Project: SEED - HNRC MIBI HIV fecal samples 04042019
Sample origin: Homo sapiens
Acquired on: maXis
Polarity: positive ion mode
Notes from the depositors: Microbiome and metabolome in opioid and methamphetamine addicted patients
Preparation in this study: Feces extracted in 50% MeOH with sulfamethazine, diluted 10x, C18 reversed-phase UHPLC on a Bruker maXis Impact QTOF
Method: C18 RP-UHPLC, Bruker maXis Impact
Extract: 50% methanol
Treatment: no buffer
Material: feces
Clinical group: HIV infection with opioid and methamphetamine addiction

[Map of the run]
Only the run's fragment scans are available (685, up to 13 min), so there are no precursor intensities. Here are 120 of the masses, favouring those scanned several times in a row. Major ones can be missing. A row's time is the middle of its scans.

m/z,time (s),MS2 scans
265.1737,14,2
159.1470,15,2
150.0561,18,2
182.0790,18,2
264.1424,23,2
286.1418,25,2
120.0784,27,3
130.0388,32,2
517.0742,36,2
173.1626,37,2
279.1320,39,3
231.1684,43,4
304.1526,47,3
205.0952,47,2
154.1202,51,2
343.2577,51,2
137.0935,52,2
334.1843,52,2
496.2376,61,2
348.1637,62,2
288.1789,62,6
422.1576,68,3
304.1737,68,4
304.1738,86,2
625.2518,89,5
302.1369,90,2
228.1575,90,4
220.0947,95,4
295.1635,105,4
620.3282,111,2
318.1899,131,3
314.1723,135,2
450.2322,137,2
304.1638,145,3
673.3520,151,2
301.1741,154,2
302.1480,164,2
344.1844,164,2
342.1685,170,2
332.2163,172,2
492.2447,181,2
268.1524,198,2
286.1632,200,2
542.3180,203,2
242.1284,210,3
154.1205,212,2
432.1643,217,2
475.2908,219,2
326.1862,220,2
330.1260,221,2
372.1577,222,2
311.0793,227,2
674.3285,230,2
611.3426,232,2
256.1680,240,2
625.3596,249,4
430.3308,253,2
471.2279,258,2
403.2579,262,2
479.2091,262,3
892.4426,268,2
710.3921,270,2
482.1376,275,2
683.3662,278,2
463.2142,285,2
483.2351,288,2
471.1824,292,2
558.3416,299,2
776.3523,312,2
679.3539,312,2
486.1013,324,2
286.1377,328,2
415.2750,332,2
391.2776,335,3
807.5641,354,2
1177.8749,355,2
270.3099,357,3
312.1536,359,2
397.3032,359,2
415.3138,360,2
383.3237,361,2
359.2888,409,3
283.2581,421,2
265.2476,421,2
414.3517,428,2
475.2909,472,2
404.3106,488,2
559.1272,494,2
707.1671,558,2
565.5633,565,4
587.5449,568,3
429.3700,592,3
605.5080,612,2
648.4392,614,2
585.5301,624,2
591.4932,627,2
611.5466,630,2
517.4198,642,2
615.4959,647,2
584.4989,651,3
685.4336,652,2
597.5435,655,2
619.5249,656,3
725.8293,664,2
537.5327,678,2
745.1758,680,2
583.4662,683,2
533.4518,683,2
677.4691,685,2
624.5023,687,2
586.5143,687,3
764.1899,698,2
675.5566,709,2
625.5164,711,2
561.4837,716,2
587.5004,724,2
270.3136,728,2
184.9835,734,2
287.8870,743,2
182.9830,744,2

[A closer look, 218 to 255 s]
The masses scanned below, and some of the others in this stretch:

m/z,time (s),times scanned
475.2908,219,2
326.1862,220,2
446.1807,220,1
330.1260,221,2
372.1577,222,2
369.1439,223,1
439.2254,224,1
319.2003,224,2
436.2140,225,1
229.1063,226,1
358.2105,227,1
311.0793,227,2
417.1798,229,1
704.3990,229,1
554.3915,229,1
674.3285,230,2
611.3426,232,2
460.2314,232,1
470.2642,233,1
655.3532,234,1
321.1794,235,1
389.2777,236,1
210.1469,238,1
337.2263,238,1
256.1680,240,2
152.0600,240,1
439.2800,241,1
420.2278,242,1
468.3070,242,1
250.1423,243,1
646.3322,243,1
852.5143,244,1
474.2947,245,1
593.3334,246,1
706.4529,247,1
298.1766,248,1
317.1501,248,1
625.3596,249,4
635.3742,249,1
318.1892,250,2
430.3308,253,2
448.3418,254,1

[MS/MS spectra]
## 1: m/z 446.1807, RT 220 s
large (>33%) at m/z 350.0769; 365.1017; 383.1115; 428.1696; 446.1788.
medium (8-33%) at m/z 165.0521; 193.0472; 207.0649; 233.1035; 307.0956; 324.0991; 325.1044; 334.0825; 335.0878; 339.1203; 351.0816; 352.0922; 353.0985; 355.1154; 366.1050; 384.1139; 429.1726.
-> Tentatively Narceine, COc1ccc(C(=O)Cc2c(CCN(C)C)cc3c(c2OC)OCO3)c(C(=O)O)c1OC (C23H27NO8, [M+H]+).
Ranked candidates for C23H27NO8 [M+H]+: 68% Narceine, COc1ccc(C(=O)Cc2c(CCN(C)C)cc3c(c2OC)OCO3)c(C(=O)O)c1OC; 32% other
Annotated peaks: 165.0521: C9H9O3+; 193.0472: C10H9O4+; 207.0649: C11H11O4+; 325.1044: C19H17O5+ (C4H11NO3 lost); 335.0878: C20H15O5+; 339.1203: C20H19O5+ (C3H9NO3 lost); 355.1154: C20H19O6+ (C3H9NO2 lost); 365.1017: C21H17O6+; 383.1115: C21H19O7+; 428.1696: C23H26NO7+ (H2O lost); 446.1788: C23H28NO8+ precursor

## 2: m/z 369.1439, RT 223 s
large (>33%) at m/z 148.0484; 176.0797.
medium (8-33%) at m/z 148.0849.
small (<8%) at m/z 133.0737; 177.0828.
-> Ion C20H21N2O5+, likely [M+H]+ of C20H20N2O5; structure open. Class: Carboxylic acids and derivatives. This scan alone may not settle the call.
Ranked candidates for C20H20N2O5 [M+H]+: 16% O=C(CCc1ccc(O)c(O)c1)NC(Cc1c[nH]c2ccccc12)C(=O)O (in silico); 84% other

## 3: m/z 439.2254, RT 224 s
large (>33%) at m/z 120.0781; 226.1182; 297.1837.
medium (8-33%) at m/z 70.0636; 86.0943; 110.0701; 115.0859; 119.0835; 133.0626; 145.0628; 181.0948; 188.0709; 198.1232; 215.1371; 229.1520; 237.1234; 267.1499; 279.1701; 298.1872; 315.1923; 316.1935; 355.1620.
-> By mass alone: 115.0859 C5H11N2O+, 86.0943 C5H12N+, 70.0636 C4H8N+.

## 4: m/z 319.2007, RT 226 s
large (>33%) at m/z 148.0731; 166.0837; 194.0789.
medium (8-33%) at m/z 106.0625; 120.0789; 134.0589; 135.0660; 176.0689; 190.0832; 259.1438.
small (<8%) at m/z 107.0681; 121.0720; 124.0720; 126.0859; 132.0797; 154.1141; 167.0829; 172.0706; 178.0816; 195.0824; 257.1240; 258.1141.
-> Ion C18H27N2O3+, likely [M+H]+ of C18H26N2O3; structure open. Class: Carboxylic acids and derivatives. This scan alone may not settle the call.
Ranked candidates for C18H26N2O3 [M+H]+: 41% NC(Cc1ccccc1)C(=O)NCC1(CC(=O)O)CCCCC1; 59% other
Annotated peaks: 106.0625: C7H8N+; 107.0681: C4H11O3+; 120.0789: C8H10N+ (C10H17NO3 lost); 132.0797: C9H10N+ (C9H17NO3 lost); 134.0589: C8H8NO+ (C10H19NO2 lost); 148.0731: C9H10NO+ (C9H17NO2 lost); 166.0837: C9H12NO2+ (C9H15NO lost); 167.0829: C13H11+; 176.0689: C10H10NO2+ (C8H17NO lost); 190.0832: C11H12NO2+ (C7H15NO lost); 194.0789: C10H12NO3+ (C8H15N lost); 257.1240: C15H17N2O2+; 259.1438: C15H19N2O2+ (C3H8O lost)

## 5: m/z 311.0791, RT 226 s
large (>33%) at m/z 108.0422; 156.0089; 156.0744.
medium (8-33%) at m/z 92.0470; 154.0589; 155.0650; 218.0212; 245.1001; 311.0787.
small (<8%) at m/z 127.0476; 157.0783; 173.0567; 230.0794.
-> [M+H]+ of C12H14N4O4S, probably Sulfadimethoxine, COc1cc(NS(=O)(=O)c2ccc(N)cc2)nc(OC)n1. Class: Benzene and substituted derivatives.
Ranked candidates for C12H14N4O4S [M+H]+: 79% Sulfadimethoxine, COc1cc(NS(=O)(=O)c2ccc(N)cc2)nc(OC)n1; 9% sulphamoprine, COc1cc(OC)nc(NS(=O)(=O)c2ccc(N)cc2)n1; 5% Sulfadoxine, COc1ncnc(NS(=O)(=O)c2ccc(N)cc2)c1OC; 7% other
Annotated peaks: 92.0470: C6H6N+ (*c1ccc(N)cc1); 127.0476: C5H7N2O2+ (C7H8N2O2S lost); 154.0589: C6H8N3O2+ (*Nc1cc(OC)nc(OC)n1); 156.0744: C6H10N3O2+ (*Nc1cc(OC)nc(OC)n1); 218.0212: C6H8N3O4S+ (*S(=O)(=O)Nc1cc(OC)nc(OC)n1); 245.1001: C12H13N4O2+ (H2O2S lost); 311.0787: C12H15N4O4S+ precursor

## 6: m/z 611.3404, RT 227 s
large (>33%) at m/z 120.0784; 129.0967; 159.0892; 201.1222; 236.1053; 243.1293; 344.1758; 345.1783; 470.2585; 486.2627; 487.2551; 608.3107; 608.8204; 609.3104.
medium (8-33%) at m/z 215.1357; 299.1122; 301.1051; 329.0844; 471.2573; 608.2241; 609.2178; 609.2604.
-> Ion C33H47N4O7+, likely [M+H]+ of C33H46N4O7; structure open. Class: Tetrapyrroles and derivatives. This scan alone may not settle the call.
Annotated peaks: 120.0784: C8H10N+; 159.0892: C10H11N2+; 201.1222: C9H17N2O3+; 215.1357: C10H19N2O3+; 236.1053: C16H14NO+; 329.0844: C15H13N4O5+; 470.2585: C26H36N3O5+ (C7H11NO2 lost); 486.2627: C31H36NO4+

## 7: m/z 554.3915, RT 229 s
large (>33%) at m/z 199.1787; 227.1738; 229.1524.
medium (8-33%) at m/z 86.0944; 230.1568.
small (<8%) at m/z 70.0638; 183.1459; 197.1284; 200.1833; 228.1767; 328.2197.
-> Ion C28H52N5O6+, likely [M+H]+ of C28H51N5O6; structure open. Class: Polypeptides.
Annotated peaks: 70.0638: C4H8N+; 86.0944: C5H12N+; 199.1787: C11H23N2O+; 227.1738: C12H23N2O2+; 229.1524: C11H21N2O3+

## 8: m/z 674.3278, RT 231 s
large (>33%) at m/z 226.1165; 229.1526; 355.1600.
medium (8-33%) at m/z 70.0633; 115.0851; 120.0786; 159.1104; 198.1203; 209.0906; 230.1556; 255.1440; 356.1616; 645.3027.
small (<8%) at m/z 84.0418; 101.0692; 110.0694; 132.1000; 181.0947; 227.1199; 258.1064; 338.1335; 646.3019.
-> By mass alone: 115.0851 C5H11N2O+, 101.0692 C4H9N2O+, 70.0633 C4H8N+.

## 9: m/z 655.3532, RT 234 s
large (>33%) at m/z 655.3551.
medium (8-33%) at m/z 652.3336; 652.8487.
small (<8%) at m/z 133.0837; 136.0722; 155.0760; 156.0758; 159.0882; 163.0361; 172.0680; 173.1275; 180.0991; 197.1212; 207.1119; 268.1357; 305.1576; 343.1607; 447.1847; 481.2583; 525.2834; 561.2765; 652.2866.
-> Ion formula probably C30H55O15+. This scan alone may not settle the call.

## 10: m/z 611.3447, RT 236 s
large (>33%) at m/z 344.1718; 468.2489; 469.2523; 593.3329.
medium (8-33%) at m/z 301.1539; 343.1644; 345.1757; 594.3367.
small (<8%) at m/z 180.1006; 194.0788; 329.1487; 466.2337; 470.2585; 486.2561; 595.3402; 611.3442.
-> Ion C33H47N4O7+, likely [M+H]+ of C33H46N4O7; structure open. Class: Tetrapyrroles and derivatives. This scan alone may not settle the call.
Annotated peaks: 180.1006: C10H14NO2+; 194.0788: C10H12NO3+; 344.1718: C22H22N3O+; 593.3329: C33H45N4O6+ (H2O lost); 611.3442: C33H47N4O7+ precursor

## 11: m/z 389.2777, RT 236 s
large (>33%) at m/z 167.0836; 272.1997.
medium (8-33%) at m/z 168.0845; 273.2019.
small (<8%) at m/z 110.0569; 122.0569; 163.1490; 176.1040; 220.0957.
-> Ion formula probably C23H37N2O3+. This scan alone may not settle the call.
Ranked candidates for C23H36N2O3 [M+H]+: 10% o-Hydroxyfinasteride, CC(C)(CO)NC(=O)C1CCC2C3CCC4NC(=O)C=CC4(C)C3CCC12C; 90% other
Annotated peaks: 167.0836: C13H11+; 220.0957: C12H14NO3+ (C11H23N lost); 272.1997: C18H26NO+ (C5H11NO2 lost)

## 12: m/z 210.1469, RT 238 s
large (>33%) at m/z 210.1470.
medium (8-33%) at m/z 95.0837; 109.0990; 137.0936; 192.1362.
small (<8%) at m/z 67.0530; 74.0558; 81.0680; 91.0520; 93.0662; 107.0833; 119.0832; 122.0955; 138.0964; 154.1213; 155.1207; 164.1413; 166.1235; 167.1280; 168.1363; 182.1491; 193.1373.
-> Ion C12H20NO2+, likely [M+H]+ of C12H19NO2; structure open.
Ranked candidates for C12H19NO2 [M+H]+: 43% 2-(2-oxopropyl)-2-azaspiro[4.5]decan-3-one, CC(=O)CN1CC2(CCCCC2)CC1=O; 57% other
Annotated peaks: 67.0530: C5H7+ (C7H13NO2 lost); 81.0680: C6H9+ (C6H11NO2 lost); 91.0520: C7H7+ (C5H13NO2 lost); 95.0837: C7H11+ (C5H9NO2 lost); 109.0990: C8H13+ (C4H7NO2 lost); 119.0832: C9H11+ (C3H9NO2 lost); 122.0955: C8H12N+ (C4H8O2 lost); 137.0936: C9H13O+ (C3H7NO lost); 154.1213: C9H16NO+ (C3H4O lost); 164.1413: C11H18N+ (CH2O2 lost); 168.1363: C10H18NO+ (C2H2O lost); 192.1362: C12H18NO+ (H2O lost); 210.1470: C12H20NO2+ precursor

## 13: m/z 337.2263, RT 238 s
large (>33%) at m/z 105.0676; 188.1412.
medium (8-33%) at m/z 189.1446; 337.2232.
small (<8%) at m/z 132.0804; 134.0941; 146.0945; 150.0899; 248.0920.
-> [M+H]+ of C22H28N2O; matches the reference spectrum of CCC(=O)N(c1ccccc1)C1CCN(CCc2ccccc2)CC1. Compound class: Piperidines.
Annotated peaks: 105.0676: C8H9+ (*CCc1ccccc1); 132.0804: C9H10N+; 134.0941: C9H12N+; 150.0899: C9H12NO+ (*N(C(=O)CC)c1ccccc1); 188.1412: C13H18N+ (*C1CCN(CCc2ccccc2)CC1); 337.2232: C22H29N2O+ precursor

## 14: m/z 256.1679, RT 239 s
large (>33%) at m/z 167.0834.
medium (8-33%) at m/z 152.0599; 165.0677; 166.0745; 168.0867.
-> Composition C17H22NO+; not identified further. Class: Benzene and substituted derivatives.
Annotated peaks: 167.0834: C13H11+ (C4H11NO lost)

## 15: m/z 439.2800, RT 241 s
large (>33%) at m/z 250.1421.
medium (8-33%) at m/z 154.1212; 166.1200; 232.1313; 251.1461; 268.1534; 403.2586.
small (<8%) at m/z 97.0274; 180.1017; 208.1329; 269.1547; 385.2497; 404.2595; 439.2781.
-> Neutral losses: 2 H2O to 403.2586. Candidate ion formulas, none certain: C23H39N2O6+ 0.34.

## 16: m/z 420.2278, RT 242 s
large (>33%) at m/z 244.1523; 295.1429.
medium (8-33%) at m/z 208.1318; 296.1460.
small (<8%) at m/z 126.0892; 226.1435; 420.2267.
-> Ion formula probably C25H30N3O3+. This scan alone may not settle the call.
Annotated peaks: 126.0892: C7H12NO+; 208.1318: C12H18NO2+; 226.1435: C12H20NO3+ (C13H10N2 lost); 420.2267: C25H30N3O3+ precursor

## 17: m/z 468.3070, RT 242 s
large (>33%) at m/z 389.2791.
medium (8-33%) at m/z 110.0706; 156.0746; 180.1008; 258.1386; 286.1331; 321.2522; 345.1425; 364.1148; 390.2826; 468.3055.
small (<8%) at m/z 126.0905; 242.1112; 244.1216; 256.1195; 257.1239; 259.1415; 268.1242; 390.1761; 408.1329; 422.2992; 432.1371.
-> Ion formula probably C24H42N3O6+. This scan alone may not settle the call.
Annotated peaks: 110.0706: C5H8N3+; 126.0905: C7H12NO+; 156.0746: C6H10N3O2+; 180.1008: C10H14NO2+; 242.1112: C10H16N3O4+; 268.1242: C12H18N3O4+; 321.2522: C19H33N2O2+ (C5H9NO4 lost); 389.2791: C23H37N2O3+ (CH5NO3 lost); 422.2992: C23H40N3O4+ (CH2O2 lost); 468.3055: C24H42N3O6+ precursor

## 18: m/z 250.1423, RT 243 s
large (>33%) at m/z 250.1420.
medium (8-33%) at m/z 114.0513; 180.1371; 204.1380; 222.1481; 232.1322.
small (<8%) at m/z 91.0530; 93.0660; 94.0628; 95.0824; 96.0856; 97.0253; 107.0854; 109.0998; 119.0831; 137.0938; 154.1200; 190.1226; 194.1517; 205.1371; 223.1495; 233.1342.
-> Composition C14H20NO3+; not identified further.
Annotated peaks: 91.0530: C7H7+ (C7H13NO3 lost); 94.0628: C6H8N+ (C8H12O3 lost); 107.0854: C8H11+ (C6H9NO3 lost); 109.0998: C8H13+ (C6H7NO3 lost); 119.0831: C9H11+ (C5H9NO3 lost); 137.0938: C9H13O+ (C5H7NO2 lost); 154.1200: C9H16NO+ (C5H4O2 lost); 180.1371: C11H18NO+ (C3H2O2 lost); 190.1226: C12H16NO+ (C2H4O2 lost); 194.1517: C12H20NO+ (C2O2 lost); 204.1380: C13H18NO+ (CH2O2 lost); 222.1481: C13H20NO2+ (CO lost); 232.1322: C14H18NO2+ (H2O lost); 250.1420: C14H20NO3+ precursor

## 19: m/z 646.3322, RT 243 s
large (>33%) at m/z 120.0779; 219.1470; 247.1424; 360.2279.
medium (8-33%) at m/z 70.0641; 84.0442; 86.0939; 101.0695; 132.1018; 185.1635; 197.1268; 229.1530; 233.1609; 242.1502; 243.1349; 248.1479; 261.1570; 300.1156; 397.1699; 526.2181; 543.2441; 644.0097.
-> By mass alone: 101.0695 C4H9N2O+, 86.0939 C5H12N+, 84.0442 C4H6NO+, 70.0641 C4H8N+.

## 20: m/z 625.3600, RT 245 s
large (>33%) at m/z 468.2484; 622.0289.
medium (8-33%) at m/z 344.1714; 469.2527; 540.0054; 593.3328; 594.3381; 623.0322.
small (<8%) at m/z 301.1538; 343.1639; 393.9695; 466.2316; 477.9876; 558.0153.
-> Composition C34H49N4O7+; not identified further. This scan alone may not settle the call. Much of the strong signal is not assigned to this ion.

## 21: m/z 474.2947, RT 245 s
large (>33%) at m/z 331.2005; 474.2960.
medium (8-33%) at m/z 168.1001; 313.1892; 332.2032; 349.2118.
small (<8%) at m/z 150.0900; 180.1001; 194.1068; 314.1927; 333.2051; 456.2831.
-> Candidate ion formulas, none certain: C26H40N3O5+ 0.30.

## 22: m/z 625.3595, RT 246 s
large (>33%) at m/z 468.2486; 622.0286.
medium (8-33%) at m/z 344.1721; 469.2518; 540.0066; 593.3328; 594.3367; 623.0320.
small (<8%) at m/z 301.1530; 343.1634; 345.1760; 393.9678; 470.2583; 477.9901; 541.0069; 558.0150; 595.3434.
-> Composition C34H49N4O7+; not identified further. This scan alone may not settle the call. Much of the strong signal is not assigned to this ion.

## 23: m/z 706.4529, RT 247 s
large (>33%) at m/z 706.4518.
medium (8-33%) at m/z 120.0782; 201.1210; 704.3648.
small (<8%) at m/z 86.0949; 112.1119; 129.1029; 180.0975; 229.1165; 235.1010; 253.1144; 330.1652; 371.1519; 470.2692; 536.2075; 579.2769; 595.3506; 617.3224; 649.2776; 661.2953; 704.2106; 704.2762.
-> By mass alone: 129.1029 C6H13N2O+, 112.1119 C7H14N+, 86.0949 C5H12N+. Commonly read as 86.0949 (leucine or isoleucine immonium), though other structures fit.

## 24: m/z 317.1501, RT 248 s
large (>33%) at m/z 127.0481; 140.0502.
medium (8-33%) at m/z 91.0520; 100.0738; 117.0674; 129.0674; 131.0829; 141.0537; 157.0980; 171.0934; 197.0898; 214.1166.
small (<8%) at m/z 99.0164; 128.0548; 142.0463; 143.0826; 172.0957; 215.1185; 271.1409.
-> Neutral losses: C6H10O4 to 171.0934. By mass alone: 99.0164 C3H3N2O2+.

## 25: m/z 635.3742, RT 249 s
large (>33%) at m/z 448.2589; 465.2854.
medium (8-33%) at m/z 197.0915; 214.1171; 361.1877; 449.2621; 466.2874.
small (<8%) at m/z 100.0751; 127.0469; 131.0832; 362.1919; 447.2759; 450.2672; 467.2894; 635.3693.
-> [M+H]+ of C35H50N6O3S, probably CC(C)c1nc(CN(C)C(=O)NC(CCN2CCOCC2)C(=O)NC(CCC(N)Cc2ccccc2)Cc2ccccc2)cs1. Class: Carboxylic acids and derivatives.
Ranked candidates for C35H50N6O3S [M+H]+: 76% CC(C)c1nc(CN(C)C(=O)NC(CCN2CCOCC2)C(=O)NC(CCC(N)Cc2ccccc2)Cc2ccccc2)cs1; 24% other
Annotated peaks: 197.0915: C9H13N2O3+; 214.1171: C9H16N3O3+; 635.3693: C35H51N6O3S+ precursor

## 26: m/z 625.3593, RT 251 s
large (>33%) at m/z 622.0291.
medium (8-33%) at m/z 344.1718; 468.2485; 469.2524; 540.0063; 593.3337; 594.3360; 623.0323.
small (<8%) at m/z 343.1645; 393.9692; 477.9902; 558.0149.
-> Composition C34H49N4O7+; not identified further. This scan alone may not settle the call. Much of the strong signal is not assigned to this ion.

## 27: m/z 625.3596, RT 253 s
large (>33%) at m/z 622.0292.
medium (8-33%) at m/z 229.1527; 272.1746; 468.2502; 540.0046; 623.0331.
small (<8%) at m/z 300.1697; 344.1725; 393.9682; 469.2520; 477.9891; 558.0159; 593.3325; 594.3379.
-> Composition C34H49N4O7+; not identified further. This scan alone may not settle the call. Much of the strong signal is not assigned to this ion.

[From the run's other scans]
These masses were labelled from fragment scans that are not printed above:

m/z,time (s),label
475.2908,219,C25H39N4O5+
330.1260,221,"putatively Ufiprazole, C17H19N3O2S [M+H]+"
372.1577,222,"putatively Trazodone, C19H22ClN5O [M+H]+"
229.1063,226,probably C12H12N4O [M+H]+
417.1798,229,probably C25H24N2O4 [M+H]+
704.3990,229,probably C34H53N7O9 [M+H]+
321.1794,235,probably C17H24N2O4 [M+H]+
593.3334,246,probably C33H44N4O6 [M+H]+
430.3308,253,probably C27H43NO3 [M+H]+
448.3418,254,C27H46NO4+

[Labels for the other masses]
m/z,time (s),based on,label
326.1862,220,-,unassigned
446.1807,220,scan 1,"tentatively Narceine, C23H27NO8 [M+H]+"
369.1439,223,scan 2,probably C20H20N2O5 [M+H]+
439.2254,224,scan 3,unassigned
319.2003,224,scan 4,probably C18H26N2O3 [M+H]+
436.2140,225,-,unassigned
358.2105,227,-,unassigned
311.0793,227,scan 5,"likely Sulfadimethoxine, C12H14N4O4S [M+H]+, often an added standard"
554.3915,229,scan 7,probably C28H51N5O6 [M+H]+
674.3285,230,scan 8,unassigned
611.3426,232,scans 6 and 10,probably C33H46N4O7 [M+H]+
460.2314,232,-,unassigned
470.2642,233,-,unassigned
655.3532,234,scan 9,tentatively C30H55O15+
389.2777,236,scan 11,tentatively C23H37N2O3+
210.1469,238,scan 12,probably C12H19NO2 [M+H]+
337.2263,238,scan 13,"putatively CCC(=O)N(c1ccccc1)C1CCN(CCc2ccccc2)CC1, C22H28N2O [M+H]+"
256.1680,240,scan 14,C17H22NO+
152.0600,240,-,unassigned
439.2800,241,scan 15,unassigned
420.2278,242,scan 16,tentatively C25H30N3O3+
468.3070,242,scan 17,tentatively C24H42N3O6+
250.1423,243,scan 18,C14H20NO3+
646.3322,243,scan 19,unassigned
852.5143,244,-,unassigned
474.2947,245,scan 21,unassigned
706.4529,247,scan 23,unassigned
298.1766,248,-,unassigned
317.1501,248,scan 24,unassigned
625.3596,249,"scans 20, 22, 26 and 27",probably C34H49N4O7+ (the spectrum may be mixed)
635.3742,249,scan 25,"likely CC(C)c1nc(CN(C)C(=O)NC(CCN2CCOCC2)C(=O)NC(CCC(N)Cc2ccccc2)Cc2ccccc2)cs1, C35H50N6O3S [M+H]+"
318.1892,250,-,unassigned